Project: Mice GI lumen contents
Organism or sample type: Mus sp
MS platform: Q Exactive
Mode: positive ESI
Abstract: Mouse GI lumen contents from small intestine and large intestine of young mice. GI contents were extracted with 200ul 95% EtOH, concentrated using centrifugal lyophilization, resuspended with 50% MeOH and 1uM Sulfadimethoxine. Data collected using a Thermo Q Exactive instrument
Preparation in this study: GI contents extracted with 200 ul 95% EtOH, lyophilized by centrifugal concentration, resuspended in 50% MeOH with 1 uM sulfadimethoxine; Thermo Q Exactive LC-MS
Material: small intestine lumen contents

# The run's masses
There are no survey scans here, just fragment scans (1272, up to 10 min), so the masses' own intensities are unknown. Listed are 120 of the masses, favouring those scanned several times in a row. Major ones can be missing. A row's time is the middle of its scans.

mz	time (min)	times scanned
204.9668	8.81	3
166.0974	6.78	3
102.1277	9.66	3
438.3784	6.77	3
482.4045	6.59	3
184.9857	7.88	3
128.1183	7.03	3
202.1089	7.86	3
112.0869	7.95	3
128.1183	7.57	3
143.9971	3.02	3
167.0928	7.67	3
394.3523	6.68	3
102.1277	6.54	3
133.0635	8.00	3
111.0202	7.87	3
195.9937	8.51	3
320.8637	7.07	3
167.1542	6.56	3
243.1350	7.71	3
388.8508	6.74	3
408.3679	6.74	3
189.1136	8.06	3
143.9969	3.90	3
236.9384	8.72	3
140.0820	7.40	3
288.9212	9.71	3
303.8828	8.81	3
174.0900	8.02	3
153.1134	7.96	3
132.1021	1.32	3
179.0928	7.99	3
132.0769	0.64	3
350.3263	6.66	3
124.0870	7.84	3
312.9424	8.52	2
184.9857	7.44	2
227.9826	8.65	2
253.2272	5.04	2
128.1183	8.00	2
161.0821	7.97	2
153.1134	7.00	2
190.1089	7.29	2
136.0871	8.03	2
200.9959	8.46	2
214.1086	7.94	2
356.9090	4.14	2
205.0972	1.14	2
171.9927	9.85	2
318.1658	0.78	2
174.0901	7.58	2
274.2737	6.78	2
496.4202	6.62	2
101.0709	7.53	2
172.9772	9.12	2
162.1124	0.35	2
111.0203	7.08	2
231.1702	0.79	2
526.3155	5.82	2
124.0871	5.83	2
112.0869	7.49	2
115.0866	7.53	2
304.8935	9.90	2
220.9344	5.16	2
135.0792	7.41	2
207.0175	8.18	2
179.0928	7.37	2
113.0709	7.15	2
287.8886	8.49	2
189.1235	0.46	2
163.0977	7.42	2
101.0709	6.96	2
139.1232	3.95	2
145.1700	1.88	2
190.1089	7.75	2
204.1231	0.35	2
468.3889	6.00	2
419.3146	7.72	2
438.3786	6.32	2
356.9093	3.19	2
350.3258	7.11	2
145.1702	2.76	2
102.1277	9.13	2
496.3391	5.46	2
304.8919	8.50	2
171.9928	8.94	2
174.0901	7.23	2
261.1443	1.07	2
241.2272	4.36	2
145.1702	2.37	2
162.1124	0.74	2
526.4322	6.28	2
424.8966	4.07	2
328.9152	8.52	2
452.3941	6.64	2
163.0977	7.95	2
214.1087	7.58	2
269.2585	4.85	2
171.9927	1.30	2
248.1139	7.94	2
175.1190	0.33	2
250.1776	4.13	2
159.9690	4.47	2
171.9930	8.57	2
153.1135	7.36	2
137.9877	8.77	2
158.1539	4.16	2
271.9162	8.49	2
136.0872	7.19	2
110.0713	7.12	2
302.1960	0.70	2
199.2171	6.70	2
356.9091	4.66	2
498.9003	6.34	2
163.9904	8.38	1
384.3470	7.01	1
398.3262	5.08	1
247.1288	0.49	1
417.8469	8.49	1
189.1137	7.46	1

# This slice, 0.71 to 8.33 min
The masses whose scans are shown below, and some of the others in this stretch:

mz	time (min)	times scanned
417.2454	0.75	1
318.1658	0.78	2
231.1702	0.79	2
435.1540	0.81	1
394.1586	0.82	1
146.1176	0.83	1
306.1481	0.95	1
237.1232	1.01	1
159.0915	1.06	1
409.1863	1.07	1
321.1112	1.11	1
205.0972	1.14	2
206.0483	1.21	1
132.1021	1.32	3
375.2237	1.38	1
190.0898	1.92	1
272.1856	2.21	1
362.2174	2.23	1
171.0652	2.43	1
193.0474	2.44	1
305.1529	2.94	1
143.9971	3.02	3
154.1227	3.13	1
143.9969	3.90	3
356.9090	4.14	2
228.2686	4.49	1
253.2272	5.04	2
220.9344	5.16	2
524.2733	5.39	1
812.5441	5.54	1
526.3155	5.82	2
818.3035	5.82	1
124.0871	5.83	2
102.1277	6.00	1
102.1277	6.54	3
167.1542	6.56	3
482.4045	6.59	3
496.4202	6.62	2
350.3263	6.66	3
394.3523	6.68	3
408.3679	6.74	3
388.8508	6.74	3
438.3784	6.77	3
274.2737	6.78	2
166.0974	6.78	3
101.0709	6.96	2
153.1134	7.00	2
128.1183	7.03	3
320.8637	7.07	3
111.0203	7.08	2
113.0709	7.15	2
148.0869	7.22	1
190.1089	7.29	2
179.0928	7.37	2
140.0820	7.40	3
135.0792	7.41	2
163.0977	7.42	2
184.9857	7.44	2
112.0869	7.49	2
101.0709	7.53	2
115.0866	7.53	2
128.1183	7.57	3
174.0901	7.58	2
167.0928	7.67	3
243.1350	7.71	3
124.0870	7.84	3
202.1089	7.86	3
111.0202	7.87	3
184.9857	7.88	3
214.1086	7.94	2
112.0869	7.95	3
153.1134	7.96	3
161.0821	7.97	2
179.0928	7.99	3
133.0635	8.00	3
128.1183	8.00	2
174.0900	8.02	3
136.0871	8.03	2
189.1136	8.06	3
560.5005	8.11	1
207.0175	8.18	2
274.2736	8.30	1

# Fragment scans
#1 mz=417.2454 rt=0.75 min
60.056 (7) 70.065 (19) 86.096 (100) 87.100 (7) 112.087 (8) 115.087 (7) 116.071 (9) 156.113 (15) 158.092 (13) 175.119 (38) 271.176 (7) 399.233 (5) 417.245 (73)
Likely formula C17H32N6O6 ([M+H]+, ion C17H33N6O6+).
Peaks:
  417.245 = C17H33N6O6+ precursor
  271.176 = C12H23N4O3+ (C5H10N2O3 lost)
  175.119 = C6H15N4O2+
  158.092 = C6H12N3O2+
  156.113 = C7H14N3O+
  116.071 = C5H10NO2+
  115.087 = C5H11N2O+
  112.087 = C5H10N3+
  86.096 = C5H12N+
  70.065 = C4H8N+

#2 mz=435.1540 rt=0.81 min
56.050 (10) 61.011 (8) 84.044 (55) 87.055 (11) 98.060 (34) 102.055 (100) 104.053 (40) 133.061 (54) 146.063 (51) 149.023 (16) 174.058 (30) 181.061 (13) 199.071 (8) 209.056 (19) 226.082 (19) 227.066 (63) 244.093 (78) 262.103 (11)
Likely formula C16H26N4O8S ([M+H]+, ion C16H27N4O8S+).
Ranked candidates for C16H26N4O8S [M+H]+:
  CSCCC(NC(C)=O)C(=O)NC(CCC(=O)O)C(=O)NC(CC(N)=O)C(=O)O (in silico) 18%
  not listed 82%
Peaks:
  262.103 = C9H16N3O6+ (C7H11NO2S lost)
  244.093 = C9H14N3O5+ (C7H13NO3S lost)
  227.066 = C9H11N2O5+
  226.082 = C9H12N3O4+
  209.056 = C9H9N2O4+
  199.071 = C8H11N2O4+
  181.061 = C8H9N2O3+
  174.058 = C7H12NO2S+
  149.023 = C8H5O3+
  146.063 = C6H12NOS+
  133.061 = C4H9N2O3+
  104.053 = C4H10NS+
  102.055 = C4H8NO2+
  98.060 = C5H8NO+
  87.055 = C3H7N2O+
  84.044 = C4H6NO+
  61.011 = C2H5S+
  56.050 = C3H6N+

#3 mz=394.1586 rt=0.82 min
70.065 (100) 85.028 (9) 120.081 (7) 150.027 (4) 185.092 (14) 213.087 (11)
Small ions: 120.081 C8H10N+, 85.028 C4H5O2+, 70.065 C4H8N+. Possible markers: 70.065 (proline immonium). No formula scored well. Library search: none.

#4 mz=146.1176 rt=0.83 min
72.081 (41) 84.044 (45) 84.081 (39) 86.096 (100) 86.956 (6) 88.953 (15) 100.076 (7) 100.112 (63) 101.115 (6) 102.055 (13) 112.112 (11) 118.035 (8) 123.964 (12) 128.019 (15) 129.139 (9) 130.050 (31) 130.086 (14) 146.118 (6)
Ion formula C7H16NO2+; adduct and structure open. Class: Carboxylic acids and derivatives.
Peaks:
  146.118 = C7H16NO2+ precursor
  130.086 = C6H12NO2+ (CH4 lost)
  102.055 = C4H8NO2+ (C3H8 lost)
  100.112 = C6H14N+ (CH2O2 lost)
  100.076 = C5H10NO+ (C2H6O lost)
  86.096 = C5H12N+ (C2H4O2 lost)
  84.081 = C5H10N+ (C2H6O2 lost)
  84.044 = C4H6NO+
  72.081 = C4H10N+ (C3H6O2 lost)

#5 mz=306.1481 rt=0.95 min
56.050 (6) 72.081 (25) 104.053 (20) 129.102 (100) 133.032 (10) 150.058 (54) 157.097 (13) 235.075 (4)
Likely formula C12H23N3O4S ([M+H]+, ion C12H24N3O4S+). Class: Carboxylic acids and derivatives.
Ranked candidates for C12H23N3O4S [M+H]+:
  Val-Gly-Met, CSCCC(NC(=O)CNC(=O)C(N)C(C)C)C(=O)O 23%
  Gly-Val-Met, CSCCC(NC(=O)C(NC(=O)CN)C(C)C)C(=O)O 10%
  not listed 67%
Peaks:
  235.075 = C8H15N2O4S+ (C4H9N lost)
  157.097 = C7H13N2O2+ (C5H11NO2S lost)
  150.058 = C5H12NO2S+ (C7H12N2O2 lost)
  133.032 = C5H9O2S+ (C7H15N3O2 lost)
  129.102 = C6H13N2O+ (C6H11NO3S lost)
  104.053 = C4H10NS+
  72.081 = C4H10N+
  56.050 = C3H6N+

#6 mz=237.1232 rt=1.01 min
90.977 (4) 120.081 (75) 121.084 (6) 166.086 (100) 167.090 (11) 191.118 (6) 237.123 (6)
Likely formula C12H16N2O3 ([M+H]+, ion C12H17N2O3+). Class: Carboxylic acids and derivatives.
Ranked candidates for C12H16N2O3 [M+H]+:
  Ala-phe, CC(N)C(=O)NC(Cc1ccccc1)C(=O)O 30%
  not listed 70%
Peaks:
  237.123 = C12H17N2O3+ precursor
  191.118 = C11H15N2O+ (CH2O2 lost)
  166.086 = C9H12NO2+ (C3H5NO lost)
  120.081 = C8H10N+ (C4H7NO3 lost)

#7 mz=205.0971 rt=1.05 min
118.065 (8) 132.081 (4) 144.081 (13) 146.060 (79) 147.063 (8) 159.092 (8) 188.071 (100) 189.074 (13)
Tryptophan, C11H12N2O2, [M+H]+, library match (level 2). SMILES NC(Cc1c[nH]c2ccccc12)C(=O)O Ambiguous: O=C(O)CNCc1c[nH]c2ccccc12 fits too.
Peaks:
  188.071 = C11H10NO2+ (NH3 lost)
  159.092 = C10H11N2+ (CH2O2 lost)
  146.060 = C9H8NO+ (C2H5NO lost)
  144.081 = C10H10N+ (CH3NO2 lost)
  132.081 = C9H10N+ (C2H3NO2 lost)
  118.065 = C8H8N+ (C3H5NO2 lost)

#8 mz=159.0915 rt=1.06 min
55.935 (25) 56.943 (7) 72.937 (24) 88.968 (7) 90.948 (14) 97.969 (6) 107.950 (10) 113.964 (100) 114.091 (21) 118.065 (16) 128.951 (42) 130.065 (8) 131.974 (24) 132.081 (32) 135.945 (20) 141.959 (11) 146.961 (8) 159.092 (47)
Best ion formula, uncertain: C10H11N2+. Much of the strong signal is not assigned to this ion.

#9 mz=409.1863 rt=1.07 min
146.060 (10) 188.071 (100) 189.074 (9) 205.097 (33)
Comes out with scan 7, and the two masses fit one molecule, C11H12N2O2, as [M+H]+ there and [2M+H]+ here. So this ion is probably C22H25N4O4+.
Peaks:
  205.097 = C11H13N2O2+
  188.071 = C11H10NO2+
  146.060 = C9H8NO+

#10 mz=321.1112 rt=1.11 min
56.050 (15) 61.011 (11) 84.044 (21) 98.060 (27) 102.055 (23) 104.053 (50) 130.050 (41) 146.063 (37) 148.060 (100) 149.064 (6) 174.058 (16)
Likely formula C12H20N2O6S ([M+H]+, ion C12H21N2O6S+). Class: Carboxylic acids and derivatives.
Ranked candidates for C12H20N2O6S [M+H]+:
  CSCCC(NC(C)=O)C(=O)NC(CCC(=O)O)C(=O)O (in silico) 23%
  not listed 77%
Peaks:
  174.058 = C7H12NO2S+ (C5H9NO4 lost)
  148.060 = C5H10NO4+ (C7H11NO2S lost)
  146.063 = C6H12NOS+ (C6H9NO5 lost)
  130.050 = C5H8NO3+ (C7H13NO3S lost)
  104.053 = C4H10NS+
  102.055 = C4H8NO2+
  98.060 = C5H8NO+
  84.044 = C4H6NO+
  61.011 = C2H5S+
  56.050 = C3H6N+

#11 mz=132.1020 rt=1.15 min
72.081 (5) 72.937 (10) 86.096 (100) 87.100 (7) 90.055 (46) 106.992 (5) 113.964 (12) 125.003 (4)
Likely formula C6H13NO2 ([M+H]+, ion C6H14NO2+). Class: Carboxylic acids and derivatives. A better scan would help confirm this.
Ranked candidates for C6H13NO2 [M+H]+:
  Leucine, CC(C)CC(N)C(=O)O 26%
  Isoleucine, CCC(C)C(N)C(=O)O 11%
  Norleucine, CCCCC(N)C(=O)O 5%
  not listed 58%
Peaks:
  90.055 = C3H8NO2+ (C3H6 lost)
  86.096 = C5H12N+ (CH2O2 lost)
  72.081 = C4H10N+ (C2H4O2 lost)

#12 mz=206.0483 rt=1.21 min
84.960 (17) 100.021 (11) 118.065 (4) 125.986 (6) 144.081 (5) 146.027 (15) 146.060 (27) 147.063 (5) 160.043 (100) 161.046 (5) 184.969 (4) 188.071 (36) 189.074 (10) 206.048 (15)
Likely formula C7H11NO4S ([M+H]+, ion C7H12NO4S+).
Peaks:
  206.048 = C7H12NO4S+ precursor
  160.043 = C6H10NO2S+ (CH2O2 lost)
  146.027 = C5H8NO2S+ (C2H4O2 lost)
  125.986 = CH4NO4S+ (C6H8 lost)
  100.021 = C4H6NS+ (C3H6O4 lost)

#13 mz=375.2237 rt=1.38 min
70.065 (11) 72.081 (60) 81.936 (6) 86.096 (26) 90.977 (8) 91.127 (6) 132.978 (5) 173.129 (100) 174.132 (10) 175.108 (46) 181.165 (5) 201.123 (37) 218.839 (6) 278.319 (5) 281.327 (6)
Likely formula C16H30N4O6 ([M+H]+, ion C16H31N4O6+).
Ranked candidates for C16H30N4O6 [M+H]+:
  CCC(C)C(NC(=O)C(N)CO)C(=O)NC(C(=O)NCC(=O)O)C(C)C (in silico) 7%
  CC(C)CC(NC(=O)C(N)CO)C(=O)NC(C(=O)NCC(=O)O)C(C)C (in silico) 5%
  not listed 88%
Peaks:
  201.123 = C9H17N2O3+ (C7H14N2O3 lost)
  175.108 = C7H15N2O3+
  173.129 = C8H17N2O2+
  86.096 = C5H12N+
  72.081 = C4H10N+
  70.065 = C4H8N+

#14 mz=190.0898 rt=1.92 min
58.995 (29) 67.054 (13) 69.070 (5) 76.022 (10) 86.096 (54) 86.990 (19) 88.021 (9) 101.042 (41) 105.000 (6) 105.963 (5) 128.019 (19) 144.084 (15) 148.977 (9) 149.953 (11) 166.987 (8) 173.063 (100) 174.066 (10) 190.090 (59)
Likely formula C8H15NO2S ([M+H]+, ion C8H16NO2S+). Class: Carboxylic acids and derivatives.
Ranked candidates for C8H15NO2S [M+H]+:
  2-(2-methylpropyl)-1,3-thiazolidine-4-carboxylic acid, CC(C)CC1NC(C(=O)O)CS1 35%
  2-butyl-1,3-thiazolidine-4-carboxylic acid, CCCCC1NC(C(=O)O)CS1 17%
  2-butan-2-yl-1,3-thiazolidine-4-carboxylic acid, CCC(C)C1NC(C(=O)O)CS1 3%
  not listed 45%
Peaks:
  190.090 = C8H16NO2S+ precursor
  173.063 = C8H13O2S+ (NH3 lost)
  144.084 = C7H14NS+ (CH2O2 lost)
  105.000 = C3H5O2S+ (C5H11N lost)
  101.042 = C5H9S+ (C3H7NO2 lost)
  88.021 = C3H6NS+ (C5H10O2 lost)
  86.990 = C3H3OS+ (C5H13NO lost)
  86.096 = C5H12N+ (C3H4O2S lost)
  76.022 = C2H6NS+ (C6H10O2 lost)
  69.070 = C5H9+ (C3H7NO2S lost)
  67.054 = C5H7+ (C3H9NO2S lost)
  58.995 = C2H3S+ (C6H13NO2 lost)

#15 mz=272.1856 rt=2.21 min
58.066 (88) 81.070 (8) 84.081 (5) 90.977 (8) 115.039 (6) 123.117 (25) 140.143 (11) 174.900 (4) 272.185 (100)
Likely formula C14H25NO4 ([M+H]+, ion C14H26NO4+).
Ranked candidates for C14H25NO4 [M+H]+:
  COC(=O)CCC(=O)OC1CC(C)(C)NC(C)(C)C1 25%
  CC1(C)CC(OC(=O)CCCC(=O)O)CC(C)(C)N1 23%
  CC(CC(=O)OC1CC(C)(C)NC(C)(C)C1)C(=O)O 4%
  not listed 48%
Peaks:
  272.185 = C14H26NO4+ precursor
  140.143 = C9H18N+ (C5H8O4 lost)
  123.117 = C9H15+ (C5H11NO4 lost)
  115.039 = C5H7O3+ (C9H19NO lost)
  84.081 = C5H10N+ (C9H16O4 lost)
  81.070 = C6H9+ (C8H17NO4 lost)
  58.066 = C3H8N+

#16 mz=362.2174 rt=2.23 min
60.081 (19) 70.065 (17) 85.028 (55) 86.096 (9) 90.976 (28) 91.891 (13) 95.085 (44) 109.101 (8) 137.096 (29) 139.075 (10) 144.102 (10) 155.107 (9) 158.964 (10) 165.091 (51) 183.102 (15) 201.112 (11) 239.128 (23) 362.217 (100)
[M+H]+ of CAR 10:1;O3, C17H31NO7.
Peaks:
  362.217 = C17H32NO7+ precursor
  201.112 = C10H17O4+ (C7H15NO3 lost)
  183.102 = C10H15O3+ (C7H17NO4 lost)
  165.091 = C10H13O2+
  155.107 = C9H15O2+
  144.102 = C7H14NO2+
  139.075 = C8H11O2+
  137.096 = C9H13O+
  109.101 = C8H13+
  95.085 = C7H11+
  86.096 = C5H12N+
  85.028 = C4H5O2+
  70.065 = C4H8N+
  60.081 = C3H10N+

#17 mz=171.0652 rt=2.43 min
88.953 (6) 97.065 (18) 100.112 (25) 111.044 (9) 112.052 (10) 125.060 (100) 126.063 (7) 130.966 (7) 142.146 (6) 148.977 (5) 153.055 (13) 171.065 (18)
Tentatively Penicillic acid, C=C(C)C(=O)C(=CC(=O)O)OC or a related isomer (C8H10O4, [M+H]+).
Ranked candidates for C8H10O4 [M+H]+:
  Penicillic acid, C=C(C)C(=O)C(=CC(=O)O)OC 36%
  5-hydroxy-4-methoxy-5-prop-1-en-2-ylfuran-2-one, C=C(C)C1(O)OC(=O)C=C1OC 10%
  2-methoxy-4-methyl-3-oxocyclopentene-1-carboxylic acid, COC1=C(C(=O)O)CC(C)C1=O 5%
  Aspersclerotiorone G, C=C(OC)C1(O)OC(=O)C=C1C 4%
  not listed 45%
Peaks:
  171.065 = C8H11O4+ precursor
  153.055 = C8H9O3+ (H2O lost)
  125.060 = C7H9O2+ (CH2O2 lost)
  111.044 = C6H7O2+ (C2H4O2 lost)
  97.065 = C6H9O+ (C2H2O3 lost)

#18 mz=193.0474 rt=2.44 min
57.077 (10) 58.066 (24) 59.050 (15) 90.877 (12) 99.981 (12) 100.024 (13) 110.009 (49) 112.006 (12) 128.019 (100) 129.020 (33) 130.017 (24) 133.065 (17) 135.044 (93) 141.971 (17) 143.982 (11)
Elutes with scan 17, and together they fit one molecule, C8H10O4, as [M+H]+ there and [M+Na]+ here. That would make the ion C8H10NaO4+.

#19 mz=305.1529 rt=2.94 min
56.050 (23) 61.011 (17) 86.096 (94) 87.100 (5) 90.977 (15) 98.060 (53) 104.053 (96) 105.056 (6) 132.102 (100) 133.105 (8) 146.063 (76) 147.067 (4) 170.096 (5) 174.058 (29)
Tentatively N-acetyl-methionyl-leucine, CSCCC(NC(C)=O)C(=O)NC(CC(C)C)C(=O)O or a related isomer (C13H24N2O4S, [M+H]+).
Ranked candidates for C13H24N2O4S [M+H]+:
  N-acetyl-methionyl-leucine, CSCCC(NC(C)=O)C(=O)NC(CC(C)C)C(=O)O 42%
  N-acetyl-methionyl-isoleucine, CCC(C)C(NC(=O)C(CCSC)NC(C)=O)C(=O)O 10%
  not listed 48%
Peaks:
  174.058 = C7H12NO2S+ (C6H13NO2 lost)
  170.096 = C12H12N+
  146.063 = C6H12NOS+ (C7H13NO3 lost)
  132.102 = C6H14NO2+ (C7H11NO2S lost)
  104.053 = C4H10NS+
  98.060 = C5H8NO+
  86.096 = C5H12N+
  61.011 = C2H5S+
  56.050 = C3H6N+

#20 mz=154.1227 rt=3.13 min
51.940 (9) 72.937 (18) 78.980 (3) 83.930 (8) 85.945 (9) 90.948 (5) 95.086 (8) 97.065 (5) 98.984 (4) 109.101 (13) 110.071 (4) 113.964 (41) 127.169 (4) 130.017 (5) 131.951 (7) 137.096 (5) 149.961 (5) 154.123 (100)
Reads as inorganic or metal-containing ion.

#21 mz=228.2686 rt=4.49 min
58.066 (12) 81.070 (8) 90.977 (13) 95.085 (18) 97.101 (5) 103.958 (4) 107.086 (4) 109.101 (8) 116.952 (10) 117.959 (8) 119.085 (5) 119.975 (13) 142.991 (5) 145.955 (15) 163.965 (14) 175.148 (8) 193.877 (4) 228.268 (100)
Best ion formula, uncertain: C15H34N+. The call may need more than this one scan.

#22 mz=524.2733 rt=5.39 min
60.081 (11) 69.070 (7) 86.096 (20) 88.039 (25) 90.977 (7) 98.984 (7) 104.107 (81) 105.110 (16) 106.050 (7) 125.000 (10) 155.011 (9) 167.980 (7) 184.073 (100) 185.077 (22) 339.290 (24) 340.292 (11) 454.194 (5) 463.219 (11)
Small ions: 106.050 C3H8NO3+, 104.107 C5H14NO+, 88.039 C3H6NO2+, 86.096 C5H12N+, 69.070 C5H9+, 60.081 C3H10N+. Possible markers: 104.107 (choline). Formula candidates: C27H39N3NaO6+ 0.08. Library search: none.

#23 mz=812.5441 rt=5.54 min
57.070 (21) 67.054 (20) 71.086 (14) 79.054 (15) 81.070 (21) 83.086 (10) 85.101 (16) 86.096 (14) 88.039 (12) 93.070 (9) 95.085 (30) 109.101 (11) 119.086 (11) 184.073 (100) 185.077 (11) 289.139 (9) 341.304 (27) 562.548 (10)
Likely the lipid PS 38:4 (C44H78NO10P, [M+H]+).
Peaks:
  341.304 = C21H41O3+
  184.073 = C5H15NO4P+
  119.086 = C9H11+
  109.101 = C8H13+
  95.085 = C7H11+
  93.070 = C7H9+
  88.039 = C3H6NO2+
  86.096 = C5H12N+
  85.101 = C6H13+
  83.086 = C6H11+
  81.070 = C6H9+
  79.054 = C6H7+
  71.086 = C5H11+
  67.054 = C5H7+
  57.070 = C4H9+

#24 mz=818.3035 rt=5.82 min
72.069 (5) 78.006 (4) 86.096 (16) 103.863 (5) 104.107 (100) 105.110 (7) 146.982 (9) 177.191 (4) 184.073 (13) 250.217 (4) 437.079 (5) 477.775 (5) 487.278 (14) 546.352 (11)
Small ions: 104.107 C5H14NO+, 86.096 C5H12N+. Possible markers: 104.107 (choline). No formula scored well. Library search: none.

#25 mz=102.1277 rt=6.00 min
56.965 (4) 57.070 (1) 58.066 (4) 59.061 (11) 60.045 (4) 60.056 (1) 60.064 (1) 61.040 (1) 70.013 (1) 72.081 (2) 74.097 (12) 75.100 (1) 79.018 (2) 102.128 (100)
[M+H]+ of C6H15N, probably Triethylamine, CCN(CC)CC.

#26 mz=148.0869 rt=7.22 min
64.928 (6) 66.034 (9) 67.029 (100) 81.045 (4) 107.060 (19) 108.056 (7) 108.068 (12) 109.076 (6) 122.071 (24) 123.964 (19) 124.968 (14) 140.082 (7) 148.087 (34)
Best ion formula, uncertain: C8H10N3+.
Peaks:
  148.087 = C8H10N3+ precursor
  122.071 = C6H8N3+ (C2H2 lost)
  109.076 = C6H9N2+ (C2HN lost)
  108.068 = C6H8N2+•
  108.056 = C5H6N3+ (C3H4 lost)
  107.060 = C6H7N2+ (C2H3N lost)
  81.045 = C4H5N2+ (C4H5N lost)
  67.029 = C3H3N2+ (C5H7N lost)
  66.034 = C4H4N+ (C4H6N2 lost)

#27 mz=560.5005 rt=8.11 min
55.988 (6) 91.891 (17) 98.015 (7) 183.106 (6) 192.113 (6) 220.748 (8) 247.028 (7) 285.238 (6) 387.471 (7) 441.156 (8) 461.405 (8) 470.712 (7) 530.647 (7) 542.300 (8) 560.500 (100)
Ion formula C34H67NNaO3+; adduct and structure open. Another ion of the same compound would help confirm this.

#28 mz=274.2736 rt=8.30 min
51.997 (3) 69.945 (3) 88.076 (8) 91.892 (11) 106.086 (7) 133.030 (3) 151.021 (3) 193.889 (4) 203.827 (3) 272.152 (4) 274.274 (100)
Best ion formula, uncertain: C16H36NO2+.

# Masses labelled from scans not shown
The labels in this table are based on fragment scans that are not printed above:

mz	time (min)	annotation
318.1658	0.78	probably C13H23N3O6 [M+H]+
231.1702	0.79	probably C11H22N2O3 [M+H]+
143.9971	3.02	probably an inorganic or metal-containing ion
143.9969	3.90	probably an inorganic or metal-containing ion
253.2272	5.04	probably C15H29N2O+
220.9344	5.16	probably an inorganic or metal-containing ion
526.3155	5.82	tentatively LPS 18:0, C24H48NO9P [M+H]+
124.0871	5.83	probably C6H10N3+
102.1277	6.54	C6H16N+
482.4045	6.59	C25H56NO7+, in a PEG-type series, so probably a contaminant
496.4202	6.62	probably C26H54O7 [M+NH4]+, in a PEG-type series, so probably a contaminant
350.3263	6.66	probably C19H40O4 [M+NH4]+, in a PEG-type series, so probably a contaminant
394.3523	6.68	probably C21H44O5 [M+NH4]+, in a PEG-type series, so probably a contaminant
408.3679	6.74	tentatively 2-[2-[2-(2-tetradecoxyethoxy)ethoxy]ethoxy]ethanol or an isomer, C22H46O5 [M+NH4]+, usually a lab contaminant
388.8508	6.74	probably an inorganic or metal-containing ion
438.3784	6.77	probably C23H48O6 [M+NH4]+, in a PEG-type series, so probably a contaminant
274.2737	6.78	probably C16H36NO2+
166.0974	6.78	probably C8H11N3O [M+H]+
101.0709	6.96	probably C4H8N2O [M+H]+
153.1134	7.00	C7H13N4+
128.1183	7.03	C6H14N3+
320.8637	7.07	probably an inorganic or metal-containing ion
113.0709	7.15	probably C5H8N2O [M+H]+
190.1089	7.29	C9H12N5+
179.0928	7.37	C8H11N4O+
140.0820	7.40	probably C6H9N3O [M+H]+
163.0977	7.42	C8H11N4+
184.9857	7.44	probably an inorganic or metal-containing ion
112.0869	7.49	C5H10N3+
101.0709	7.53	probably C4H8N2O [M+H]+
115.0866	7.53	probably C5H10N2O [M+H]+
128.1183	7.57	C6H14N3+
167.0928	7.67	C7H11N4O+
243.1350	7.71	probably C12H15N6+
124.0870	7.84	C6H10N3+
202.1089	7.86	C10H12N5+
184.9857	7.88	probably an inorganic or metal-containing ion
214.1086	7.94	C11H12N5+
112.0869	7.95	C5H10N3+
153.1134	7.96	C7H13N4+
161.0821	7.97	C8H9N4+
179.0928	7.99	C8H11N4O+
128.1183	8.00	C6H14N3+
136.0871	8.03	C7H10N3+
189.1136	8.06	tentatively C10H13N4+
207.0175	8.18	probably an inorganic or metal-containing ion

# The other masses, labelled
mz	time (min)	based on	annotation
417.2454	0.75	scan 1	probably C17H32N6O6 [M+H]+
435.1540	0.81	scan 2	probably C16H26N4O8S [M+H]+
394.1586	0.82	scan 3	unassigned
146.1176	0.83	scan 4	C7H16NO2+
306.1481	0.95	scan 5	probably C12H23N3O4S [M+H]+
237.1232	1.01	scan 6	probably C12H16N2O3 [M+H]+
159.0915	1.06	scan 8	tentatively C10H11N2+ (the spectrum may be mixed)
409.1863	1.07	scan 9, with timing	probably [2M+H]+ of the molecule that gives 205.0972 (putatively Tryptophan or an isomer)
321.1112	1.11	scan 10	probably C12H20N2O6S [M+H]+
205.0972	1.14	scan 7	putatively Tryptophan or an isomer, C11H12N2O2 [M+H]+
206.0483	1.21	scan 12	probably C7H11NO4S [M+H]+
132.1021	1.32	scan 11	probably C6H13NO2 [M+H]+
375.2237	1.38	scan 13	probably C16H30N4O6 [M+H]+
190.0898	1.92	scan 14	probably C8H15NO2S [M+H]+
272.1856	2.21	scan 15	probably C14H25NO4 [M+H]+
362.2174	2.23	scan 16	CAR 10:1;O3, C17H31NO7 [M+H]+
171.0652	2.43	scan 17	tentatively Penicillic acid or an isomer, C8H10O4 [M+H]+
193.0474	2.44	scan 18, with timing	probably [M+Na]+ of the molecule that gives 171.0652 (tentatively Penicillic acid or an isomer)
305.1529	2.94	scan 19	tentatively N-acetyl-methionyl-leucine or an isomer, C13H24N2O4S [M+H]+
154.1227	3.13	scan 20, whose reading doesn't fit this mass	unassigned
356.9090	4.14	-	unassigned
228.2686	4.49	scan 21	tentatively C15H34N+
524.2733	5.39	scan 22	unassigned
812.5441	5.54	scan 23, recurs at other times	likely PS 38:4, C44H78NO10P [M+H]+ (perhaps background, or a peak's tail)
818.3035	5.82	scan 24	unassigned
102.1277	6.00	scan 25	likely Triethylamine, C6H15N [M+H]+, usually a lab contaminant
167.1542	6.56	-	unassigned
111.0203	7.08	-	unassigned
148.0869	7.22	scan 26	tentatively C8H10N3+
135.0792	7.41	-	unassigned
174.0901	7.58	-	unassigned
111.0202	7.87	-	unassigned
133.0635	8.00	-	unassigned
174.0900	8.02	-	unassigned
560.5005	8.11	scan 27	probably C34H67NNaO3+
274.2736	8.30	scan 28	tentatively C16H36NO2+

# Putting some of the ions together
- At 1.14 min, 2 masses probably come from one molecule, putatively Tryptophan or an isomer (C11H12N2O2): 205.0972 [M+H]+ and 409.1863 [2M+H]+.
- At 2.43 min, 2 masses probably come from one molecule, tentatively Penicillic acid or an isomer (C8H10O4): 171.0652 [M+H]+ and 193.0474 [M+Na]+.